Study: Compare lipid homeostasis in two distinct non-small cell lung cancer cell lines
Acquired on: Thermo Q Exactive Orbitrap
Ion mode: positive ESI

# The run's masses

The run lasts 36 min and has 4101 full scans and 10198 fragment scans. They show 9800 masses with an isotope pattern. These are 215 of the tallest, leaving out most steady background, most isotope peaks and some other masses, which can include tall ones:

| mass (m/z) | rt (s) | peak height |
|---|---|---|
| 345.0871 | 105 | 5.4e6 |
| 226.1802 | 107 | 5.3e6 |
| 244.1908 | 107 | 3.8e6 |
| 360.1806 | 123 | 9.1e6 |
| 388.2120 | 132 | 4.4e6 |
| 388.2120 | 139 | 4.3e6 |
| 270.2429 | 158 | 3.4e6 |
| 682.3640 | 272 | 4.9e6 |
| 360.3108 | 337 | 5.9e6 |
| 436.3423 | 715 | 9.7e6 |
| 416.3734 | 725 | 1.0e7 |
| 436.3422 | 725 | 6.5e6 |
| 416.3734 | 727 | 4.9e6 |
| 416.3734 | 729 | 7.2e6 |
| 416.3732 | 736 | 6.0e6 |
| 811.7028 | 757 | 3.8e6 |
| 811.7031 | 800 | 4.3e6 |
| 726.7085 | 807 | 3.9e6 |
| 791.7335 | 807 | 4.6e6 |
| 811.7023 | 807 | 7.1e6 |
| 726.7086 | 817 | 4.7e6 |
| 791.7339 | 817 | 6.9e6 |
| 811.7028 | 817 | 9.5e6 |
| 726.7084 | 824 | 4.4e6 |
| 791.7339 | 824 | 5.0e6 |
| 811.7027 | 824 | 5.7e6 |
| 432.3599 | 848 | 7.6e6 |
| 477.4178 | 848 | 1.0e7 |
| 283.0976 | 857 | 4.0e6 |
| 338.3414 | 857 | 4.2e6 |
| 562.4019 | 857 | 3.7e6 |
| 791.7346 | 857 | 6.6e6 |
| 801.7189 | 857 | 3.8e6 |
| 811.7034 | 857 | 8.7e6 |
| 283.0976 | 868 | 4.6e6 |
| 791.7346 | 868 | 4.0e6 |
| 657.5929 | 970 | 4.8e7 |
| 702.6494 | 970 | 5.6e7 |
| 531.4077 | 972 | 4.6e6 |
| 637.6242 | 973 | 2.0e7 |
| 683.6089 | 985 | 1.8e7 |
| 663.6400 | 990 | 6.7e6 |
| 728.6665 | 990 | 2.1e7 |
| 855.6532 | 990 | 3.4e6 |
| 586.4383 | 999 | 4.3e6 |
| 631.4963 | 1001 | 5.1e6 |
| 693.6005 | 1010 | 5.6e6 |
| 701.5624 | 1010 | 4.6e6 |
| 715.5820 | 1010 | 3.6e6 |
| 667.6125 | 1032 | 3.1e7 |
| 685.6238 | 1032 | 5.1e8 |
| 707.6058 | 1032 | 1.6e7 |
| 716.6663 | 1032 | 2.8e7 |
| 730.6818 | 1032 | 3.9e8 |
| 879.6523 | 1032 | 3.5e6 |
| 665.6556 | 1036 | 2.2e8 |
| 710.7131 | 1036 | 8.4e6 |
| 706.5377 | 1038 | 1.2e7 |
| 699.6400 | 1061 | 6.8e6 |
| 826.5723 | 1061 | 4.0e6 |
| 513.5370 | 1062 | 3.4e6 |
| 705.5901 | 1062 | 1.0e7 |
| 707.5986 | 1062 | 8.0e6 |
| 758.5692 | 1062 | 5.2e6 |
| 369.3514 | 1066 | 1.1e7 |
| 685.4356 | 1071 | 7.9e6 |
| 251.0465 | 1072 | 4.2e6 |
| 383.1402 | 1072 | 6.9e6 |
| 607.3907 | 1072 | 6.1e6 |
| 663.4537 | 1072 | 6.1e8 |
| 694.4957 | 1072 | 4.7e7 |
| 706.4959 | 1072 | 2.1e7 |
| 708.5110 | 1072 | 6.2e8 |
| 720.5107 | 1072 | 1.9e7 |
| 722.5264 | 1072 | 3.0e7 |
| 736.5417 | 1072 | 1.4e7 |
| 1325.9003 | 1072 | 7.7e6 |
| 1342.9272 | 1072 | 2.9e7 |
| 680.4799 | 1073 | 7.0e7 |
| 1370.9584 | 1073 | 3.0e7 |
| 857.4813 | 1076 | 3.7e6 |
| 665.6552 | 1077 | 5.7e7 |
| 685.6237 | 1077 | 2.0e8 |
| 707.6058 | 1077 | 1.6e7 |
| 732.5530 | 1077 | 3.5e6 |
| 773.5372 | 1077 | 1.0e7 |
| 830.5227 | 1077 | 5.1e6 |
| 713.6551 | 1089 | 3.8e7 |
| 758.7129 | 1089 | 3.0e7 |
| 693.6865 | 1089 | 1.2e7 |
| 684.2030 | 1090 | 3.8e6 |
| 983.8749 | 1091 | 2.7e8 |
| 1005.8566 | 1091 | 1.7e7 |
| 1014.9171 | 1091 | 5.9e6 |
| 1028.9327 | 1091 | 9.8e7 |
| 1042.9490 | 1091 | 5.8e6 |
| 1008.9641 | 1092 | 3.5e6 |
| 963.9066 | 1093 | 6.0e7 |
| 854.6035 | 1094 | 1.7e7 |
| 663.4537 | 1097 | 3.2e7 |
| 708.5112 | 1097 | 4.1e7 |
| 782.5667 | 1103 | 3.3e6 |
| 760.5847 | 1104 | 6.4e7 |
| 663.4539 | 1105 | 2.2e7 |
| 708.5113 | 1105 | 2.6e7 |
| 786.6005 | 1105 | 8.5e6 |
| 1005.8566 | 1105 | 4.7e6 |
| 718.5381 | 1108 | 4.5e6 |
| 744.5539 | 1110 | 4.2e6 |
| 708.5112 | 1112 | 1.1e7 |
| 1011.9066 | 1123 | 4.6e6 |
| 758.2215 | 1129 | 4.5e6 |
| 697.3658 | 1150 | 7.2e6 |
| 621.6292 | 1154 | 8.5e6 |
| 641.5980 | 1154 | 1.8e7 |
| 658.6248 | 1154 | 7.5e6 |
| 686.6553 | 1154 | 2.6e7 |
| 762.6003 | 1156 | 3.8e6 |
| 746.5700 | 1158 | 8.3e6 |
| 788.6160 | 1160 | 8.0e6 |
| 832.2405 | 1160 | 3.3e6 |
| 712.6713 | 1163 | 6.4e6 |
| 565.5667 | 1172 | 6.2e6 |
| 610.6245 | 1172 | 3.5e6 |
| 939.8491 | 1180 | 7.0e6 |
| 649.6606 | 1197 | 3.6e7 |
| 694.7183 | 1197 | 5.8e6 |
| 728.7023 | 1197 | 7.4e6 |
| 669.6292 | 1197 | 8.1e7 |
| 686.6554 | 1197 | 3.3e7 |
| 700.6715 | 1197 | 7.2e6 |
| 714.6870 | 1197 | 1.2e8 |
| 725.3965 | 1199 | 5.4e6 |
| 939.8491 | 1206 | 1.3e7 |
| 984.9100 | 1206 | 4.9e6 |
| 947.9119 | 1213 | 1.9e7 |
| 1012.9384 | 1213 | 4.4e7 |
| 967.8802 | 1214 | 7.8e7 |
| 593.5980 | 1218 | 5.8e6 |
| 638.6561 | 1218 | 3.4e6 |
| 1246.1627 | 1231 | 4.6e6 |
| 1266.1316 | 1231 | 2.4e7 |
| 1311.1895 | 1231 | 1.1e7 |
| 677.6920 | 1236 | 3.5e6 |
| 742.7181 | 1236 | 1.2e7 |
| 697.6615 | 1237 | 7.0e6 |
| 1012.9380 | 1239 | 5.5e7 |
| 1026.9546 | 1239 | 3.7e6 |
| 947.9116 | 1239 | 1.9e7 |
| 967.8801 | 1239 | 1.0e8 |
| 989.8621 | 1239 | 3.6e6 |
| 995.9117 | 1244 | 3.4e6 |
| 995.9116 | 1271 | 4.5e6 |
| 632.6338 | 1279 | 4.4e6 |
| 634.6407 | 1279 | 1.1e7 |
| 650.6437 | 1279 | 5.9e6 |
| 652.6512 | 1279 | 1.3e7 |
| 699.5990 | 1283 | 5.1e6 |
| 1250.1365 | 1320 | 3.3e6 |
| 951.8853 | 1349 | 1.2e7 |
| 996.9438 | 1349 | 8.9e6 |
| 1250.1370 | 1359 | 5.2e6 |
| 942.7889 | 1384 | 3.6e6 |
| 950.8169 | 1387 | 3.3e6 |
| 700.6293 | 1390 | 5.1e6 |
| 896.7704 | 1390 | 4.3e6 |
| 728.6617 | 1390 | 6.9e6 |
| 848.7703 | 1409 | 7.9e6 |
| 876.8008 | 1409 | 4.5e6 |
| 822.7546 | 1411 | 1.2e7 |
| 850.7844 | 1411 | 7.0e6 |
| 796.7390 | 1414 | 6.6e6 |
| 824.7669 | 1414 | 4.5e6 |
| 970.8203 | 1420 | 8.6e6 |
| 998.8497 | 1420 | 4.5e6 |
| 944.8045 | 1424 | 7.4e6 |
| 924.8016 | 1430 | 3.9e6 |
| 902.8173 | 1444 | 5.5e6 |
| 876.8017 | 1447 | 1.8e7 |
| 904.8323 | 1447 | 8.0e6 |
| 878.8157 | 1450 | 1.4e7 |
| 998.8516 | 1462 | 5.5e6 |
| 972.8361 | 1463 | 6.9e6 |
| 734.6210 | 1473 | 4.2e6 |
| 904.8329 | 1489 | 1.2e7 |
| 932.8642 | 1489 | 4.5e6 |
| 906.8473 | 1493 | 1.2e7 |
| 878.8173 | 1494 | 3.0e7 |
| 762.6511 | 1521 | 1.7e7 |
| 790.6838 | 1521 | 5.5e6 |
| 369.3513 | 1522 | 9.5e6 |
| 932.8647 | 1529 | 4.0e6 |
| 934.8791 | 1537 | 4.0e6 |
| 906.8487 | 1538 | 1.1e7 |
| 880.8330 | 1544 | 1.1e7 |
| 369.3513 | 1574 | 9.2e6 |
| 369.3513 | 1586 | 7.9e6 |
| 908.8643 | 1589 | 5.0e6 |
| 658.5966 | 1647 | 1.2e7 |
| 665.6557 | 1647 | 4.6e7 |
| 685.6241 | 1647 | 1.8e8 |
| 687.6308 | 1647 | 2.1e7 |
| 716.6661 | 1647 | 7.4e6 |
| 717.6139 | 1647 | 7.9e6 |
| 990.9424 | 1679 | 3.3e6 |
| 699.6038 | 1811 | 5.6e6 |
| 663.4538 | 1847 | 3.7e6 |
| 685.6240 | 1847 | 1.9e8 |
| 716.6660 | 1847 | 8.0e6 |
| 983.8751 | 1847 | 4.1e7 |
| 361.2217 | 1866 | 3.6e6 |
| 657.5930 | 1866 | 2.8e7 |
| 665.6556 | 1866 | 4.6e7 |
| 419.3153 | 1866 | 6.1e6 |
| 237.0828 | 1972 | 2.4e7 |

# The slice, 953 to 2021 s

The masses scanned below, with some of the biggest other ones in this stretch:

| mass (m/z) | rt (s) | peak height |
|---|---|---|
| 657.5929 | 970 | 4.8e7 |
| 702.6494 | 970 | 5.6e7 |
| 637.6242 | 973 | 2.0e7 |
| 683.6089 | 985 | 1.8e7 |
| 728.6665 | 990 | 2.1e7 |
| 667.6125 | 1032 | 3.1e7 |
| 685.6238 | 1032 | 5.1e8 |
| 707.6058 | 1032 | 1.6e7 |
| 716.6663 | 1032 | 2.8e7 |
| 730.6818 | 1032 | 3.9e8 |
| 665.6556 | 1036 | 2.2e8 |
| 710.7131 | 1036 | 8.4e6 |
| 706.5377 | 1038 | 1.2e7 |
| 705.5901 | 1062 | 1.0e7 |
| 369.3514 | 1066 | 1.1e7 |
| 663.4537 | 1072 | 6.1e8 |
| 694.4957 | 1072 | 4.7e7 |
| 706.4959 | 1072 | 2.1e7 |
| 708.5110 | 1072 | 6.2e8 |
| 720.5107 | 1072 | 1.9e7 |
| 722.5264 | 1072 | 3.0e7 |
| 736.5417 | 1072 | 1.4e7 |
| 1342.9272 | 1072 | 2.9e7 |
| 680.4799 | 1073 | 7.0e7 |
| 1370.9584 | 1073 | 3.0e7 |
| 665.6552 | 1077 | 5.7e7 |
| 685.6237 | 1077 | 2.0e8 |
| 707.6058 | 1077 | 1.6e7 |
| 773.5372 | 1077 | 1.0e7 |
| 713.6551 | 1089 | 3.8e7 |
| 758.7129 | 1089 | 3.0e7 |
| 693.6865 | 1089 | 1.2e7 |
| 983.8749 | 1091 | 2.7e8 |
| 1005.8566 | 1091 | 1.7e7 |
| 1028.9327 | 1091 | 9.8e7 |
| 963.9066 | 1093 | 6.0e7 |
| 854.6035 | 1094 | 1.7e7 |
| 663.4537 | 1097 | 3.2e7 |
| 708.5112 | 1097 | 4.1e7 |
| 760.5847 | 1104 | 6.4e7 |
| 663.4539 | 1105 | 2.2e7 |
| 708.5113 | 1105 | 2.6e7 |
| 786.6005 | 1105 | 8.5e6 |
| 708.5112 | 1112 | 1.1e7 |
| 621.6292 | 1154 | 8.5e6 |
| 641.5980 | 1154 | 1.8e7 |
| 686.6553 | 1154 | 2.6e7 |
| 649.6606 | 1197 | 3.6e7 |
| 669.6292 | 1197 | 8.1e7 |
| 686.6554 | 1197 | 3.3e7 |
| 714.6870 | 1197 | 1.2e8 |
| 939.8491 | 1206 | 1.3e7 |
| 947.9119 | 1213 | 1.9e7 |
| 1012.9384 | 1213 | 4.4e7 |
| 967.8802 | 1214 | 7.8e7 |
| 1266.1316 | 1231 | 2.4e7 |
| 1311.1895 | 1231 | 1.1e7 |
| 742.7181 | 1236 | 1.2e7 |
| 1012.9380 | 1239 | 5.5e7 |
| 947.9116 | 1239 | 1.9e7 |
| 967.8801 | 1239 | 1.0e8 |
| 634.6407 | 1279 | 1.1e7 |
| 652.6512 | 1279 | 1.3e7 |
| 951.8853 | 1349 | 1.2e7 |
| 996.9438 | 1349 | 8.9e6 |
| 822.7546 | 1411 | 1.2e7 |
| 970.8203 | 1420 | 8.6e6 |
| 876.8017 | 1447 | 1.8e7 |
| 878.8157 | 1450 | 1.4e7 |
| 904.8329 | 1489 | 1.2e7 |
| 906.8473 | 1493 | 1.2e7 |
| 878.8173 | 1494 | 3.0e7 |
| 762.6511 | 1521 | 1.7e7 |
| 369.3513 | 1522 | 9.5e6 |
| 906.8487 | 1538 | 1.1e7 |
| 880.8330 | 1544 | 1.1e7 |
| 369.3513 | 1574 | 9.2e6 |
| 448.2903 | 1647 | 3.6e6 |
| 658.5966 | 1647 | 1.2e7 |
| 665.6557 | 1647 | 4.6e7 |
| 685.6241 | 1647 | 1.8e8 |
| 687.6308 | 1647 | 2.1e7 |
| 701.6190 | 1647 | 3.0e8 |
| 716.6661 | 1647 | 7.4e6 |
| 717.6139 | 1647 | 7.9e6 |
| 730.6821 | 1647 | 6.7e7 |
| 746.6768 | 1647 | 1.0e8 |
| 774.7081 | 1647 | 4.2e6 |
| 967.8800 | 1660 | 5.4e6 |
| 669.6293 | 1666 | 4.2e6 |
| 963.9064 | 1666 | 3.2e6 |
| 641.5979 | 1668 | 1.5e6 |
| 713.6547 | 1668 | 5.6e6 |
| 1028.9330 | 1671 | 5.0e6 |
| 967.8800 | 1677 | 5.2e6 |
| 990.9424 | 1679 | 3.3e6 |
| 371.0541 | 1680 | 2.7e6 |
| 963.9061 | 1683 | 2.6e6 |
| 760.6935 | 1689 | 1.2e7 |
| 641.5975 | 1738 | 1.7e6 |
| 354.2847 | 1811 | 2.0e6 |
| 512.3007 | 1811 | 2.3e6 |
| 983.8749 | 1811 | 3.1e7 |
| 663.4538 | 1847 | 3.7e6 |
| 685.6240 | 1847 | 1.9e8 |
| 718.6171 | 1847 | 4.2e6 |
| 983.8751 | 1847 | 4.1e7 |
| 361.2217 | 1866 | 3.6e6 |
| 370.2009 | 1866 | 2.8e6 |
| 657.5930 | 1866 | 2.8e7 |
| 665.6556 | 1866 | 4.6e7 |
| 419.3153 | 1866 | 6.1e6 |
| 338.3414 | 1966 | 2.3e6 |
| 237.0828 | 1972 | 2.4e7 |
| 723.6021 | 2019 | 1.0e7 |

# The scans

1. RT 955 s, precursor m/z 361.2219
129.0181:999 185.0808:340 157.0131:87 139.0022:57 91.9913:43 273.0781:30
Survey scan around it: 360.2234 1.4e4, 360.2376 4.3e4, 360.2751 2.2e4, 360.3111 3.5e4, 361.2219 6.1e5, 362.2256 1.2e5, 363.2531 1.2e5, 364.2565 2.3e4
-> By mass alone: 157.0131 C6H5O5+, 129.0181 C5H5O4+.

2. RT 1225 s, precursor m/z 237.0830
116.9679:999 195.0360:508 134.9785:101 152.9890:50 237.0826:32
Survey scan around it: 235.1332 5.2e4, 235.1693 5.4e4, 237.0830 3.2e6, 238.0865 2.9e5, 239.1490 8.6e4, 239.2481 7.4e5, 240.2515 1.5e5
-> Reads as inorganic or metal-containing ion.

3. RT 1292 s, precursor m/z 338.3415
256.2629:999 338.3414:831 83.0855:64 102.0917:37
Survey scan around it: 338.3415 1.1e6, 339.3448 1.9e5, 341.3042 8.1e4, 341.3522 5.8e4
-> Composition C22H44NO+; not identified further. Likely class: Fatty Acyls.
Peak formulas, by exact mass:
- 83.0855 C6H11+
- 256.2629 C16H34NO+ loss of C6H10
- 338.3414 precursor

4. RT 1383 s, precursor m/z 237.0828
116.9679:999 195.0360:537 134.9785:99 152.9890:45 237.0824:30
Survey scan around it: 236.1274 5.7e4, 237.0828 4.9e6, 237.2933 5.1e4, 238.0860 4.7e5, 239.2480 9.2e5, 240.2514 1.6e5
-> Reads as inorganic or metal-containing ion.

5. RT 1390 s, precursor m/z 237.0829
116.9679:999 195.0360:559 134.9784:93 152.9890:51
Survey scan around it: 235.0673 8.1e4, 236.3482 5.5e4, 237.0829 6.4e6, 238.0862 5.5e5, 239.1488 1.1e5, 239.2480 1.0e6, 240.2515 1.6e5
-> Reads as inorganic or metal-containing ion.

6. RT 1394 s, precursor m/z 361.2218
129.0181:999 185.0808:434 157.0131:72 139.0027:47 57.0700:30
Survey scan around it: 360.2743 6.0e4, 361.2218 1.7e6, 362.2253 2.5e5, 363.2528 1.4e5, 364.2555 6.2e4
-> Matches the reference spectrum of Tributyl citrate. Formula C18H32O7, ion [M+H]+, structure CCCCOC(=O)CC(O)(CC(=O)OCCCC)C(=O)OCCCC. Isomers are not excluded. Class: Organic acids and derivatives > Carboxylic acids and derivatives.
Peak formulas, by exact mass:
- 57.0700 C4H9+ (piece *CCCC)
- 129.0181 C5H5O4+
- 157.0131 C6H5O5+
- 185.0808 C9H13O4+

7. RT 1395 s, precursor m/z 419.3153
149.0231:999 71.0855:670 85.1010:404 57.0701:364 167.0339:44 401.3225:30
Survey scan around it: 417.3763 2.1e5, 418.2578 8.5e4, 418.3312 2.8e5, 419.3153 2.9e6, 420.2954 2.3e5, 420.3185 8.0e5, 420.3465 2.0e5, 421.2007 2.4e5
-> Formula C26H42O4 ([M+H]+), rings plus double bonds: 6. No structure assigned.
Peak formulas, by exact mass:
- 57.0701 C4H9+
- 71.0855 C5H11+
- 85.1010 C6H13+
- 149.0231 C8H5O3+
- 167.0339 C8H7O4+

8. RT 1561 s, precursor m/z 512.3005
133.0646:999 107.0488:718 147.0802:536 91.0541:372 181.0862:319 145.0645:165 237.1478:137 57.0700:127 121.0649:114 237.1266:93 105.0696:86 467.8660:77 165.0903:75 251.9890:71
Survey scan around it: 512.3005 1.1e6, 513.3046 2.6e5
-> Tentative composition C30H42NO6+.
Peak formulas, by exact mass:
- 57.0700 C4H9+
- 91.0541 C7H7+
- 105.0696 C8H9+
- 107.0488 C7H7O+
- 121.0649 C8H9O+
- 133.0646 C9H9O+
- 145.0645 C10H9O+
- 147.0802 C10H11O+
- 165.0903 C10H13O2+
- 181.0862 C10H13O3+
- 237.1266 C17H17O+
- 237.1478 C14H21O3+

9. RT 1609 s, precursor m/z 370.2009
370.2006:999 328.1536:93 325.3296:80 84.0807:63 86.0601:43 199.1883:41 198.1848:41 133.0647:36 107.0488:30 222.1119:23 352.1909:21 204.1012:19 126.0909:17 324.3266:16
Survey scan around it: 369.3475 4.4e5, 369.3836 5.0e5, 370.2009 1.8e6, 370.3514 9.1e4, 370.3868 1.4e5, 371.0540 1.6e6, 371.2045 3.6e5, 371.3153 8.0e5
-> Composition C22H28NO4+; not identified further.
Peak formulas, by exact mass:
- 84.0807 C5H10N+
- 86.0601 C4H8NO+
- 107.0488 C7H7O+
- 126.0909 C7H12NO+
- 133.0647 C9H9O+
- 204.1012 C12H14NO2+
- 222.1119 C12H16NO3+
- 328.1536 C19H22NO4+ loss of C3H6
- 352.1909 C22H26NO3+ loss of H2O
- 370.2006 precursor

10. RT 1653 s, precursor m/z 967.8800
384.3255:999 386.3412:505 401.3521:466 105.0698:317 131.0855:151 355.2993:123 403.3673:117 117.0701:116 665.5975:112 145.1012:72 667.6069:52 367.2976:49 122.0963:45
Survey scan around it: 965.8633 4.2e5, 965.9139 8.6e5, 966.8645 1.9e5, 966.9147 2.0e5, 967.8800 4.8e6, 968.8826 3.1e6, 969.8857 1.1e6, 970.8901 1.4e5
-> By mass alone: 145.1012 C11H13+, 131.0855 C10H11+, 117.0701 C9H9+, 105.0698 C8H9+.

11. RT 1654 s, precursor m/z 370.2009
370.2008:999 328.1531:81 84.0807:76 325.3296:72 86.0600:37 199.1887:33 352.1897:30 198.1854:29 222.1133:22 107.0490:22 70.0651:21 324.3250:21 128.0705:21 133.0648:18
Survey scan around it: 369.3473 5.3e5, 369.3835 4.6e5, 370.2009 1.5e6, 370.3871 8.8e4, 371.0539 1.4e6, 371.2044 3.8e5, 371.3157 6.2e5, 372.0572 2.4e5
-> Composition C22H28NO4+; not identified further.
Peak formulas, by exact mass:
- 70.0651 C4H8N+
- 84.0807 C5H10N+
- 86.0600 C4H8NO+
- 107.0490 C7H7O+
- 128.0705 C6H10NO2+
- 133.0648 C9H9O+
- 328.1531 C19H22NO4+ loss of C3H6
- 352.1897 C22H26NO3+ loss of H2O
- 370.2008 precursor

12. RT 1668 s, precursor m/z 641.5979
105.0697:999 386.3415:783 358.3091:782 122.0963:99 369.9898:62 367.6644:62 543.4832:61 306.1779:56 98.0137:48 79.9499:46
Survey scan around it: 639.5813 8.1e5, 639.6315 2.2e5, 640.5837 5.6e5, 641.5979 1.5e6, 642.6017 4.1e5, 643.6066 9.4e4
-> Ion C42H77N2O2+, likely [M+H]+ of C42H76N2O2; structure open.
Peak formulas, by exact mass:
- 105.0697 C8H9+
- 122.0963 C8H12N+
- 358.3091 C24H40NO+
- 386.3415 C26H44NO+
Chance of each structure for C42H76N2O2 [M+H]+:
- CCCCCCCCCCCCCCCCCC(=O)NCc1cccc(CNC(=O)CCCCCCCCCCCCCCC)c1 (in silico): 0.21
- none of these: 0.79

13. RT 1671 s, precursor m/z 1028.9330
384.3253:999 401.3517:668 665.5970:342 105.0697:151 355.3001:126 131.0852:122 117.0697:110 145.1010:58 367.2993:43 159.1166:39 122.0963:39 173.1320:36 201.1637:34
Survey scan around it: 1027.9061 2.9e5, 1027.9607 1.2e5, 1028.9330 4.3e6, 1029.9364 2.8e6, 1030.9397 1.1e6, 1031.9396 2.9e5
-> By mass alone: 145.1010 C11H13+, 131.0852 C10H11+, 117.0697 C9H9+, 105.0697 C8H9+.

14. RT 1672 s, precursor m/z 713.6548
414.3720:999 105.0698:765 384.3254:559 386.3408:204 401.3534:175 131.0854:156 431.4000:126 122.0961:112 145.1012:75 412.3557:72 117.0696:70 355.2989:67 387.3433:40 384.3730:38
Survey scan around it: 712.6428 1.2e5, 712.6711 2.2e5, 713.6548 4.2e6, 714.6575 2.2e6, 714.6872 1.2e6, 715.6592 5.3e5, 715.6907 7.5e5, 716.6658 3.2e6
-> Candidate ion formulas, none certain: C46H85N2O3+ 0.68. If right, neutral C46H84N2O3, [M+H]+. Under C46H85N2O3+: assigned product ions: 431.4000 C28H51N2O+, 414.3720 C28H48NO+, 412.3557 C28H46NO+, 401.3534 C26H45N2O+, 386.3408 C26H44NO+, 384.3254 C26H42NO+, 355.2989 C25H39O+, 145.1012 C11H13+, 131.0854 C10H11+, 122.0961 C8H12N+, 117.0696 C9H9+, 105.0698 C8H9+.

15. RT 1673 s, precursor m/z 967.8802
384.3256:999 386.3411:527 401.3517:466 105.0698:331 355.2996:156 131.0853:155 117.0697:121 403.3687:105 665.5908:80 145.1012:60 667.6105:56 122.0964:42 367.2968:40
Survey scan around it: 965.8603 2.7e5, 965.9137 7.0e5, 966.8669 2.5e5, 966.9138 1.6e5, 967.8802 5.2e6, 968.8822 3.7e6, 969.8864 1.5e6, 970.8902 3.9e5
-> By mass alone: 145.1012 C11H13+, 131.0853 C10H11+, 117.0697 C9H9+, 105.0698 C8H9+.

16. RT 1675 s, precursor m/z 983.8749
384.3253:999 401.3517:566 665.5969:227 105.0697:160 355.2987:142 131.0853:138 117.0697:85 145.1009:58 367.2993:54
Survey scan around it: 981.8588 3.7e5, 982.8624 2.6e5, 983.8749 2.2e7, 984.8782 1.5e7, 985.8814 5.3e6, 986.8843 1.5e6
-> By mass alone: 145.1009 C11H13+, 131.0853 C10H11+, 117.0697 C9H9+, 105.0697 C8H9+.

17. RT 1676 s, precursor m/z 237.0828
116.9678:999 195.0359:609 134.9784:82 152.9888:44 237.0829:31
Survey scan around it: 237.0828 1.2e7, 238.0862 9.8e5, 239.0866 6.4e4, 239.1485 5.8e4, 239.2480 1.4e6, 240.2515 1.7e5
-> Reads as inorganic or metal-containing ion.

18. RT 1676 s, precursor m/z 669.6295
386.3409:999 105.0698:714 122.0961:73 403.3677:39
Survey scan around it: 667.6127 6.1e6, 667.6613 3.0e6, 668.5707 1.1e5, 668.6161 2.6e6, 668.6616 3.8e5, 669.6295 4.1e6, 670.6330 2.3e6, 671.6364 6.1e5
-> [M+H]+ of C44H80N2O2; a weak lead is CCCCCCCCCCCCCCCCCC(=O)NCc1cccc(CNC(=O)CCCCCCCCCCCCCCCCC)c1 or something close to it.
Peak formulas, by exact mass:
- 105.0698 C8H9+
- 122.0961 C8H12N+
- 386.3409 C26H44NO+

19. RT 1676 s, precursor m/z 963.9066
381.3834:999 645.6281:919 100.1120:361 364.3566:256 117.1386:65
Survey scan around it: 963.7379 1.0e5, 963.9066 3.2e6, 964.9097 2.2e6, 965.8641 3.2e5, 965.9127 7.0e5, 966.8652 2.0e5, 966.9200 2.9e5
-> By mass alone: 117.1386 C6H17N2+, 100.1120 C6H14N+.

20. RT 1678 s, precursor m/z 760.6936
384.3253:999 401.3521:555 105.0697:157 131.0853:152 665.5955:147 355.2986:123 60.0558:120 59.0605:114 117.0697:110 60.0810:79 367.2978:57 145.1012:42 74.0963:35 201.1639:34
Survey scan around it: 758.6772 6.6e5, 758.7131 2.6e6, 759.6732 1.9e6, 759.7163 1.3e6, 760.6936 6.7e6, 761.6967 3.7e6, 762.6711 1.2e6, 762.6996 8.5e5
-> By mass alone: 131.0853 C10H11+, 117.0697 C9H9+, 105.0697 C8H9+, 60.0810 C3H10N+, 59.0605 C2H7N2+.

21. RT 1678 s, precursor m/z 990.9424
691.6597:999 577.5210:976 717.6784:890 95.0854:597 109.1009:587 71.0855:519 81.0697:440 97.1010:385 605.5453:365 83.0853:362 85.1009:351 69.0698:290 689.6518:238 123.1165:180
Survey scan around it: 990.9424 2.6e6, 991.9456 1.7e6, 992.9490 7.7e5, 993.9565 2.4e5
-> Lipid: TG 60:1 (C63H120O6, [M+NH4]+).
Peak formulas, by exact mass:
- 69.0698 C5H9+
- 71.0855 C5H11+
- 81.0697 C6H9+
- 83.0853 C6H11+
- 85.1009 C6H13+
- 95.0854 C7H11+
- 97.1010 C7H13+
- 109.1009 C8H13+
- 123.1165 C9H15+
- 691.6597 C45H87O4+

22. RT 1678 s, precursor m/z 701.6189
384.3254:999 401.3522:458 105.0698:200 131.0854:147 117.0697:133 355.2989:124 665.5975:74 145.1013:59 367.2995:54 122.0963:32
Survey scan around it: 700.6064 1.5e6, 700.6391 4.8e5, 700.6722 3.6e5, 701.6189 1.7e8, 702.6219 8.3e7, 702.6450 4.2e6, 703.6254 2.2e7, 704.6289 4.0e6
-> [M+H]+ of C44H80N2O4; a weak lead is CCCCCCC(O)CCCCCCCCCCC(=O)NCc1cccc(CNC(=O)CCCCCCCCCCC(O)CCCCCC)c1 or something close to it. Likely class: Fatty Acyls.
Peak formulas, by exact mass:
- 105.0698 C8H9+
- 117.0697 C9H9+
- 131.0854 C10H11+
- 145.1013 C11H13+
- 355.2989 C25H39O+
- 367.2995 C26H39O+
- 384.3254 C26H42NO+
- 401.3522 C26H45N2O+
- 665.5975 C44H77N2O2+ loss of 2 H2O

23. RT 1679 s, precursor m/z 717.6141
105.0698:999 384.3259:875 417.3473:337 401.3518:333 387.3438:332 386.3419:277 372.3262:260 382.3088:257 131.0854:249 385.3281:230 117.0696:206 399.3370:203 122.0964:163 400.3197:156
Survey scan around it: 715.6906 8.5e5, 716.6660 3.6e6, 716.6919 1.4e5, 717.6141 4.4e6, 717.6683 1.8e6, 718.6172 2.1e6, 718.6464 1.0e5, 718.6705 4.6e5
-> By mass alone: 131.0854 C10H11+, 122.0964 C8H12N+, 117.0696 C9H9+, 105.0698 C8H9+.

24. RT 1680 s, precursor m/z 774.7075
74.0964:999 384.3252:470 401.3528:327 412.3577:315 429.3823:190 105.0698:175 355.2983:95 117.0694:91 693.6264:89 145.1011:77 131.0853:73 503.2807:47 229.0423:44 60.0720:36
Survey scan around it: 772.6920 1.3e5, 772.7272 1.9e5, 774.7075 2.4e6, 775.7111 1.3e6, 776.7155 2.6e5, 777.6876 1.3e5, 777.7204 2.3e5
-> By mass alone: 145.1011 C11H13+, 131.0853 C10H11+, 117.0694 C9H9+, 105.0698 C8H9+, 74.0964 C4H12N+.

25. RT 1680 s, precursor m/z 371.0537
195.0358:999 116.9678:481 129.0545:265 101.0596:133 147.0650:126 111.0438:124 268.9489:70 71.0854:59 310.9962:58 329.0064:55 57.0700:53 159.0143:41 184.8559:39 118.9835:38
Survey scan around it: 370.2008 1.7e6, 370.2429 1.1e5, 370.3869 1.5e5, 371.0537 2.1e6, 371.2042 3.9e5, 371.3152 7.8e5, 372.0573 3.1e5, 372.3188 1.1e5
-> Reads as metal adduct ion.

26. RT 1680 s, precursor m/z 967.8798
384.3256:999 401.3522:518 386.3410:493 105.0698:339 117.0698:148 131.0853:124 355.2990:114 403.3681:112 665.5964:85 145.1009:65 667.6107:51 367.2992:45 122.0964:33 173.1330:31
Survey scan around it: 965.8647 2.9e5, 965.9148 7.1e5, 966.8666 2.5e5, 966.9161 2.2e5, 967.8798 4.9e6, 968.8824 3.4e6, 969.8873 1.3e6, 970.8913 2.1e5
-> By mass alone: 145.1009 C11H13+, 131.0853 C10H11+, 117.0698 C9H9+, 105.0698 C8H9+.

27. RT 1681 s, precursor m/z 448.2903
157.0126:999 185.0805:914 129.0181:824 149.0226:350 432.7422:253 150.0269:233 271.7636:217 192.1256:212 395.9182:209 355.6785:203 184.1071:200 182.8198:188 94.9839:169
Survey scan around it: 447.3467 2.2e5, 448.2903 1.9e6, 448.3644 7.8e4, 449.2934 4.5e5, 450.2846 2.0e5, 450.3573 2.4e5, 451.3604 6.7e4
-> Tentative composition C22H42NO8+.
Peak formulas, by exact mass:
- 129.0181 C5H5O4+
- 149.0226 C8H5O3+
- 157.0126 C6H5O5+
- 185.0805 C9H13O4+

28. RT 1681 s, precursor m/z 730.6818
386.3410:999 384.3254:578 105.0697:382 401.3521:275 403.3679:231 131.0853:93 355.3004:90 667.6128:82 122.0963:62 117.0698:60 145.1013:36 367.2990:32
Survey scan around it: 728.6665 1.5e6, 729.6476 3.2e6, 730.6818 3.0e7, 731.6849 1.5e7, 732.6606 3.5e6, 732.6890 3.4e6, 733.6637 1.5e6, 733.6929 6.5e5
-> By mass alone: 131.0853 C10H11+, 122.0963 C8H12N+, 117.0698 C9H9+, 105.0697 C8H9+. Candidate ion formulas, none certain: C46H88N3O3+ 0.44.

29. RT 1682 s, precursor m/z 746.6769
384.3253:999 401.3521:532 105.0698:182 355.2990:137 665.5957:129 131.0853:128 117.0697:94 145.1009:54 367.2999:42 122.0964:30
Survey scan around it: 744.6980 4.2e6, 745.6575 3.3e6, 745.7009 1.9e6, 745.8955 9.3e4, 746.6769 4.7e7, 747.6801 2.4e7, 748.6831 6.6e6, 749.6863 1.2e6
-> By mass alone: 145.1009 C11H13+, 131.0853 C10H11+, 117.0697 C9H9+, 105.0698 C8H9+. Candidate ion formulas, none certain: C46H88N3O4+ 0.30.

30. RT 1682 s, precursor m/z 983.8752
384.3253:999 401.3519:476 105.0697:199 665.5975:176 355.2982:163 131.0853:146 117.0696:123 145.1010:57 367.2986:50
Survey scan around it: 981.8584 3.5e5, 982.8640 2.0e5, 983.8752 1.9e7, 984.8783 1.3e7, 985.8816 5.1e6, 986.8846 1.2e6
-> By mass alone: 145.1010 C11H13+, 131.0853 C10H11+, 117.0696 C9H9+, 105.0697 C8H9+.

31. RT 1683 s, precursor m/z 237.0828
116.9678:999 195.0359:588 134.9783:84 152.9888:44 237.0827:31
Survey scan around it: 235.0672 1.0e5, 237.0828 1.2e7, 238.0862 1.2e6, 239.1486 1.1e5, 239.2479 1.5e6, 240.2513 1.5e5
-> Reads as inorganic or metal-containing ion.

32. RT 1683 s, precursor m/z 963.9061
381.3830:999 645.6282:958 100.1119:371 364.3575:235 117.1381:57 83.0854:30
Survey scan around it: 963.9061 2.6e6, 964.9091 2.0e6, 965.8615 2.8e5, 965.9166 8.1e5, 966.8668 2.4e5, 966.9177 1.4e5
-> By mass alone: 117.1381 C6H17N2+, 100.1119 C6H14N+.

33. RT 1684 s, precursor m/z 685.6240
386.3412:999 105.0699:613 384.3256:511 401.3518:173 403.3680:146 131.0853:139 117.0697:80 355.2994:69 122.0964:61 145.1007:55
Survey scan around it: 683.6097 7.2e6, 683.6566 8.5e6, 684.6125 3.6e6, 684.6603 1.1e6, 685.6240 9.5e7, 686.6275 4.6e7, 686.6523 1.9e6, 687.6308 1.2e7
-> Tentative composition C44H81N2O3+.
Peak formulas, by exact mass:
- 105.0699 C8H9+
- 117.0697 C9H9+
- 122.0964 C8H12N+
- 131.0853 C10H11+
- 145.1007 C11H13+
- 355.2994 C25H39O+
- 384.3256 C26H42NO+
- 386.3412 C26H44NO+
- 401.3518 C26H45N2O+
- 403.3680 C26H47N2O+
Chance of each structure for C44H80N2O3 [M+H]+:
- CCCCCCCCCCCCCCCCCC(=O)NCc1cccc(CNC(=O)CCCCCCCCCCC(O)CCCCCC)c1: 0.15
- CCCCCCCCCCCCCCCCCC(=O)NCc1ccc(CNC(=O)CCCCCCCCCCC(O)CCCCCC)cc1 (in silico): 0.04
- none of these: 0.81

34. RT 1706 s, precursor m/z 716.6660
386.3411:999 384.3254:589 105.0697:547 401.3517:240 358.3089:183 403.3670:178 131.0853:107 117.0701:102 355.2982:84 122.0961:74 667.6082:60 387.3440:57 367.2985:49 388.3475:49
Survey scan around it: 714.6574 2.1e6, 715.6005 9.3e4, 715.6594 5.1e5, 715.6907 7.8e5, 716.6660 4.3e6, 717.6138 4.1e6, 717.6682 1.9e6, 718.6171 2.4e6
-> By mass alone: 131.0853 C10H11+, 122.0961 C8H12N+, 117.0701 C9H9+, 105.0697 C8H9+. Candidate ion formulas, none certain: C45H86N3O3+ 0.43.

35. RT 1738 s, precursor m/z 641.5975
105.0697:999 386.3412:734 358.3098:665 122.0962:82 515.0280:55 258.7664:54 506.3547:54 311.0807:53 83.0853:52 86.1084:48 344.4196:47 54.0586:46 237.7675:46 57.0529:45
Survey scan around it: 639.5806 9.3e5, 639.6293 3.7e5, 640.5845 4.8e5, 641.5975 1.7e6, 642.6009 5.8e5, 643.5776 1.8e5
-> Ion C42H77N2O2+, likely [M+H]+ of C42H76N2O2; structure open.
Peak formulas, by exact mass:
- 83.0853 C6H11+
- 105.0697 C8H9+
- 122.0962 C8H12N+
- 358.3098 C24H40NO+
- 386.3412 C26H44NO+
Chance of each structure for C42H76N2O2 [M+H]+:
- CCCCCCCCCCCCCCCCCC(=O)NCc1cccc(CNC(=O)CCCCCCCCCCCCCCC)c1 (in silico): 0.21
- none of these: 0.79

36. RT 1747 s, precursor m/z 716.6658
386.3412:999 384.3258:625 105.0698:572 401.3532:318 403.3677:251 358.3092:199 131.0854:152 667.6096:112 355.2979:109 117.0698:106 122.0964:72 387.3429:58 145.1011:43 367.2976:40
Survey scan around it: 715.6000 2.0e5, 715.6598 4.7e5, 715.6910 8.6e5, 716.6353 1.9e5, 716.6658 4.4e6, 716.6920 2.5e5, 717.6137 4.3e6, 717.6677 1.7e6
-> By mass alone: 131.0854 C10H11+, 122.0964 C8H12N+, 117.0698 C9H9+, 105.0698 C8H9+. Candidate ion formulas, none certain: C45H86N3O3+ 0.49.

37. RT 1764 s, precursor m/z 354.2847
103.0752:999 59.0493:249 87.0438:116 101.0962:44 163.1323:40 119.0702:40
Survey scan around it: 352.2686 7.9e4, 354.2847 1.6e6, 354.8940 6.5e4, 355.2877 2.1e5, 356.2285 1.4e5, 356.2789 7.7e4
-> Ion C17H40NO6+, likely [M+NH4]+ of C17H36O6; structure open. Likely class: Organooxygen compounds.
Peak formulas, by exact mass:
- 59.0493 C3H7O+
- 87.0438 C4H7O2+
- 101.0962 C6H13O+
- 103.0752 C5H11O2+
- 163.1323 C8H19O3+
Chance of each structure for C17H36O6 [M+NH4]+:
- CCCCOCCOCCOCOCCOCCOCCCC: 0.25
- none of these: 0.75

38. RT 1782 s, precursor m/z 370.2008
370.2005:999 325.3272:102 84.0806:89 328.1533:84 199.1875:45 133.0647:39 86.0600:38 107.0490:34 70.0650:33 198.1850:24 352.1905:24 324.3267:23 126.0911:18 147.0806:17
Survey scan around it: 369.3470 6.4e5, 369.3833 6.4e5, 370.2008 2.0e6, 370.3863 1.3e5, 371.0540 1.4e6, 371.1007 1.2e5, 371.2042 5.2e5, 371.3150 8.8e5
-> Composition C22H28NO4+; not identified further.
Peak formulas, by exact mass:
- 70.0650 C4H8N+
- 84.0806 C5H10N+
- 86.0600 C4H8NO+
- 107.0490 C7H7O+
- 126.0911 C7H12NO+
- 133.0647 C9H9O+
- 147.0806 C10H11O+
- 328.1533 C19H22NO4+ loss of C3H6
- 352.1905 C22H26NO3+ loss of H2O
- 370.2005 precursor

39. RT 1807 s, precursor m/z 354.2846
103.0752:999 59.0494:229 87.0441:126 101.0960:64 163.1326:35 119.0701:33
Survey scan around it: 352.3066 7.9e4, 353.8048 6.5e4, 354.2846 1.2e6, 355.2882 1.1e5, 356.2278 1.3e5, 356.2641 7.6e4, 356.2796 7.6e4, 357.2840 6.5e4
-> Ion C17H40NO6+, likely [M+NH4]+ of C17H36O6; structure open. Likely class: Organooxygen compounds.
Peak formulas, by exact mass:
- 59.0494 C3H7O+
- 87.0441 C4H7O2+
- 101.0960 C6H13O+
- 103.0752 C5H11O2+
Chance of each structure for C17H36O6 [M+NH4]+:
- CCCCOCCOCCOCOCCOCCOCCCC: 0.25
- none of these: 0.75

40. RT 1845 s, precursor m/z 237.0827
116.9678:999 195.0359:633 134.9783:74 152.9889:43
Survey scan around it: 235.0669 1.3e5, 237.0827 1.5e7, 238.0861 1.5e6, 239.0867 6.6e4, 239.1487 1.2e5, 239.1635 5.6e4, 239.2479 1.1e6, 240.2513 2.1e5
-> Reads as inorganic or metal-containing ion.

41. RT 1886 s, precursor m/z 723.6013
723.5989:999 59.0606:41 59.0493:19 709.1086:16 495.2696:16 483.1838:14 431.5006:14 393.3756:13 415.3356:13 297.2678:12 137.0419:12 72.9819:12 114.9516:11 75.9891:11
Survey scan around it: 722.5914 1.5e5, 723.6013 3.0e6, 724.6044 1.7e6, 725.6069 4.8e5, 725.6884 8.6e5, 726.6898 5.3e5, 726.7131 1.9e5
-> By mass alone: 59.0606 C2H7N2+, 59.0493 C3H7O+.

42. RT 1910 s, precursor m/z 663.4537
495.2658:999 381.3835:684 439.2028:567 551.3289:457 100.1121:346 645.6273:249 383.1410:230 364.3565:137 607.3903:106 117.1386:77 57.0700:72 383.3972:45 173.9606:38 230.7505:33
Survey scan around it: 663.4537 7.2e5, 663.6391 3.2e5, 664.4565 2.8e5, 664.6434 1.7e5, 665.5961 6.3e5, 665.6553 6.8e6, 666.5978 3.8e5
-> Tentative composition C42H64O4P+. This spectrum alone may not be enough to confirm it.
Peak formulas, by exact mass:
- 57.0700 C4H9+
- 383.1410 C22H24O4P+
- 439.2028 C26H32O4P+
- 495.2658 C30H40O4P+
- 551.3289 C34H48O4P+
- 607.3903 C38H56O4P+ loss of C4H8
Chance of each structure for C42H63O4P [M+H]+:
- Tris(2,4-di-tert-butylphenyl)phosphate, CC(C)(C)c1ccc(OP(=O)(Oc2ccc(C(C)(C)C)cc2C(C)(C)C)Oc2ccc(C(C)(C)C)cc2C(C)(C)C)c(C(C)(C)C)c1: 0.12
- tris[4-(2,4,4-trimethylpentan-2-yl)phenyl] phosphate, CC(C)(C)CC(C)(C)c1ccc(OP(=O)(Oc2ccc(C(C)(C)CC(C)(C)C)cc2)Oc2ccc(C(C)(C)CC(C)(C)C)cc2)cc1: 0.03
- tris(4-octylphenyl) phosphate, CCCCCCCCc1ccc(OP(=O)(Oc2ccc(CCCCCCCC)cc2)Oc2ccc(CCCCCCCC)cc2)cc1: 0.03
- tris(3,5-ditert-butylphenyl) phosphate, CC(C)(C)c1cc(OP(=O)(Oc2cc(C(C)(C)C)cc(C(C)(C)C)c2)Oc2cc(C(C)(C)C)cc(C(C)(C)C)c2)cc(C(C)(C)C)c1: 0.03
- none of these: 0.79

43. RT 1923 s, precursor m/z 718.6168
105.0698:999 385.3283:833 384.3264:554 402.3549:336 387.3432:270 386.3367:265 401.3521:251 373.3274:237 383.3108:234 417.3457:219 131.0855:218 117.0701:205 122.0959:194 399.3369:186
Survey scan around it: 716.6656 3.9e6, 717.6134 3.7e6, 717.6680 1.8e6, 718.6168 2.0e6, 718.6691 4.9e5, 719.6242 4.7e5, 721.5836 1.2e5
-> By mass alone: 131.0855 C10H11+, 122.0959 C8H12N+, 117.0701 C9H9+, 105.0698 C8H9+.

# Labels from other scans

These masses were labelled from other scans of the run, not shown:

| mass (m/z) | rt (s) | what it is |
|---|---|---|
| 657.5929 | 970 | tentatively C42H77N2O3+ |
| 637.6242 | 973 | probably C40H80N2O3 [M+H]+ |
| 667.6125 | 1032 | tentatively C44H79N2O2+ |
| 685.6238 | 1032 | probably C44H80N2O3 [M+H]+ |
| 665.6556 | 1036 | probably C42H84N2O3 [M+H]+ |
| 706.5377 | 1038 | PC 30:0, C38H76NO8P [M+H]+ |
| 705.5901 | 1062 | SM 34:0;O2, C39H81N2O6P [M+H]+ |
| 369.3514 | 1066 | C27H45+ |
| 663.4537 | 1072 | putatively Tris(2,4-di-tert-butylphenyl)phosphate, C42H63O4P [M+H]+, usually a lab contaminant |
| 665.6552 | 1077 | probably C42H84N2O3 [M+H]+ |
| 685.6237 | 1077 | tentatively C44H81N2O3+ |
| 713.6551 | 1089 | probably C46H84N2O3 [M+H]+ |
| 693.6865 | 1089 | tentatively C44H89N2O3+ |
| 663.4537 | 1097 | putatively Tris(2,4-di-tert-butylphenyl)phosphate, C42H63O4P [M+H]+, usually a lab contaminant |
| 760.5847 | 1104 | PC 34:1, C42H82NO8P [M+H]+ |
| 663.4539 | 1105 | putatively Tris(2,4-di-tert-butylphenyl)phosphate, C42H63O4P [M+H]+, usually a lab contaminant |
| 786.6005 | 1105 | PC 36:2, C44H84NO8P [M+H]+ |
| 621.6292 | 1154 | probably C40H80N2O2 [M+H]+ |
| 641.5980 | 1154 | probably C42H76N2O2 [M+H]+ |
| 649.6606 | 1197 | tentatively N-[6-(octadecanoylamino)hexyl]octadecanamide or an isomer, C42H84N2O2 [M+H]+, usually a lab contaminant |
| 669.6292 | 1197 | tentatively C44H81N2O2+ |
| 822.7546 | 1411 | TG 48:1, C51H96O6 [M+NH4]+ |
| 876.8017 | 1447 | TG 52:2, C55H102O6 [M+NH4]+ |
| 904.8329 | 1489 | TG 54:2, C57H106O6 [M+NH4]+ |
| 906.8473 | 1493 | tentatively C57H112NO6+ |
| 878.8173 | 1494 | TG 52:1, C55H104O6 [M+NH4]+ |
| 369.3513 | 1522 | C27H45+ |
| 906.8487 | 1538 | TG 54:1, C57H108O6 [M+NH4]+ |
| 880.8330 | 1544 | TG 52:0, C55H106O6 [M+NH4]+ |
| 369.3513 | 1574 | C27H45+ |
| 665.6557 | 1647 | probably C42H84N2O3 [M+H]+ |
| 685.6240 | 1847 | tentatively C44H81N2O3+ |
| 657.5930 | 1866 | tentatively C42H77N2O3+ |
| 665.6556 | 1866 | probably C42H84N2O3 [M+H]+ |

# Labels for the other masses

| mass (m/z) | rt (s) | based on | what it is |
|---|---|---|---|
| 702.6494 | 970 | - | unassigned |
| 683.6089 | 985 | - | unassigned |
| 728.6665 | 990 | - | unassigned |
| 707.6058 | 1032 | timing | probably [M+Na]+ of the molecule that gives 685.6238 (C44H80N2O3) |
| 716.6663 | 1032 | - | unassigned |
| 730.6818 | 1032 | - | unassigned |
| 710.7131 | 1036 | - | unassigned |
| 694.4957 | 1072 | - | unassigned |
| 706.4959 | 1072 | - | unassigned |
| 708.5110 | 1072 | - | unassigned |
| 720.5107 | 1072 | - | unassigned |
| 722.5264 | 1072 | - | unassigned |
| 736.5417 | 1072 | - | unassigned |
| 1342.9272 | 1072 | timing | probably [2M+NH4]+ of the molecule that gives 663.4537 (putatively Tris(2,4-di-tert-butylphenyl)phosphate), usually a lab contaminant |
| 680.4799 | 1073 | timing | probably [M+NH4]+ of the molecule that gives 663.4537 (putatively Tris(2,4-di-tert-butylphenyl)phosphate), usually a lab contaminant |
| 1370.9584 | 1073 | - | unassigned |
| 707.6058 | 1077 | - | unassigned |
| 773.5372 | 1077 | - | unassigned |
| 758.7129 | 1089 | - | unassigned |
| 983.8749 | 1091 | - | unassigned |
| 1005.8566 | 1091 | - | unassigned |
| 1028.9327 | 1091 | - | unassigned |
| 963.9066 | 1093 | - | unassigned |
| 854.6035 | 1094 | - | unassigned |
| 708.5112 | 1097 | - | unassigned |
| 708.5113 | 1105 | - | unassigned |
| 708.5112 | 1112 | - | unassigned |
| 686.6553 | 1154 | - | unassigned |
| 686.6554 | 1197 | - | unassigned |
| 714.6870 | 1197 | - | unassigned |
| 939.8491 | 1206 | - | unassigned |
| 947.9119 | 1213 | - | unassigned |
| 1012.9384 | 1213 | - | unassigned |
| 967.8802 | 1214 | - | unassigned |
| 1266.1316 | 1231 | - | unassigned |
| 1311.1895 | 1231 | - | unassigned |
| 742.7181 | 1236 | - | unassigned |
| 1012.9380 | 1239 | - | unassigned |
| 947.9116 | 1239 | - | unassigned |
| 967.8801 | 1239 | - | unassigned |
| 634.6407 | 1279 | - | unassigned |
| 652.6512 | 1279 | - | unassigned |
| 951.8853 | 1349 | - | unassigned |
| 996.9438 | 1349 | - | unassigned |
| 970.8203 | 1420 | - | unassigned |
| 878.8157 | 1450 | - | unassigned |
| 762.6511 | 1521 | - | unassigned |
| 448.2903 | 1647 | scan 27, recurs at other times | tentatively C22H42NO8+ (perhaps background, or a peak's tail) |
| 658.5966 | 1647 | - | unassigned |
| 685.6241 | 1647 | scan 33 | tentatively C44H81N2O3+ |
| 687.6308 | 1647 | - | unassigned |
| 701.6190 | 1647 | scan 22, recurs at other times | tentatively CCCCCCC(O)CCCCCCCCCCC(=O)NCc1cccc(CNC(=O)CCCCCCCCCCC(O)CCCCCC)c1 or an isomer, C44H80N2O4 [M+H]+, usually a lab contaminant (perhaps background, or a peak's tail) |
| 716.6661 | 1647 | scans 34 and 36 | unassigned |
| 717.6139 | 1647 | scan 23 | unassigned |
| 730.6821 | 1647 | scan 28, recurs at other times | unassigned (perhaps background, or a peak's tail) |
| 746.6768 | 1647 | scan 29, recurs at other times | unassigned (perhaps background, or a peak's tail) |
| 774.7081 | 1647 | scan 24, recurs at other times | unassigned (perhaps background, or a peak's tail) |
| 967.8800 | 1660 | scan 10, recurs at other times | unassigned (perhaps background, or a peak's tail) |
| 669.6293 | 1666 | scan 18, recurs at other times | tentatively CCCCCCCCCCCCCCCCCC(=O)NCc1cccc(CNC(=O)CCCCCCCCCCCCCCCCC)c1 or an isomer, C44H80N2O2 [M+H]+, usually a lab contaminant (perhaps background, or a peak's tail) |
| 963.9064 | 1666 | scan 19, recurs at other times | unassigned (perhaps background, or a peak's tail) |
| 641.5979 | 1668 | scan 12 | probably C42H76N2O2 [M+H]+ |
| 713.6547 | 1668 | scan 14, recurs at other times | unassigned (perhaps background, or a peak's tail) |
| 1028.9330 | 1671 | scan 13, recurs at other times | unassigned (perhaps background, or a peak's tail) |
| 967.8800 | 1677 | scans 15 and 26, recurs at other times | unassigned (perhaps background, or a peak's tail) |
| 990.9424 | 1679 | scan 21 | TG 60:1, C63H120O6 [M+NH4]+ |
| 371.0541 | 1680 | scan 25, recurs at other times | probably a metal adduct ion (perhaps background, or a peak's tail) |
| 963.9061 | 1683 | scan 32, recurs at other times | unassigned (perhaps background, or a peak's tail) |
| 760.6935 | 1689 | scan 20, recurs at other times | unassigned (perhaps background, or a peak's tail) |
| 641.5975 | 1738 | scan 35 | probably C42H76N2O2 [M+H]+ |
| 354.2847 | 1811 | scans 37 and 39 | probably C17H36O6 [M+NH4]+ |
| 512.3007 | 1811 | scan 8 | tentatively C30H42NO6+ |
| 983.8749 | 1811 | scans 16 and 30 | unassigned |
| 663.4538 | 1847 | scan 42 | tentatively C42H64O4P+ |
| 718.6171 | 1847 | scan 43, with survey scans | probably an isotope peak of 717.6138 |
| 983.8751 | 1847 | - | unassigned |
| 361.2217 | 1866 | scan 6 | putatively Tributyl citrate, C18H32O7 [M+H]+, usually a lab contaminant |
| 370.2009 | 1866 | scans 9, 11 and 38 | C22H28NO4+ |
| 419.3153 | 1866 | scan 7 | probably C26H42O4 [M+H]+ |
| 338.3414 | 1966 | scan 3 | C22H44NO+ |
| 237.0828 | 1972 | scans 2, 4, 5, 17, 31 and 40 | probably an inorganic or metal-containing ion |
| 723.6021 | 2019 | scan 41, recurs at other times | unassigned (perhaps background, or a peak's tail) |

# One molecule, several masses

- At 1032 s, 2 masses probably come from one molecule, C44H80N2O3: 685.6238 [M+H]+ and 707.6058 [M+Na]+.
- At 1072 s, 3 masses probably come from one molecule, putatively Tris(2,4-di-tert-butylphenyl)phosphate (C42H63O4P), usually a lab contaminant: 663.4537 [M+H]+, 680.4799 [M+NH4]+ and 1342.9272 [2M+NH4]+.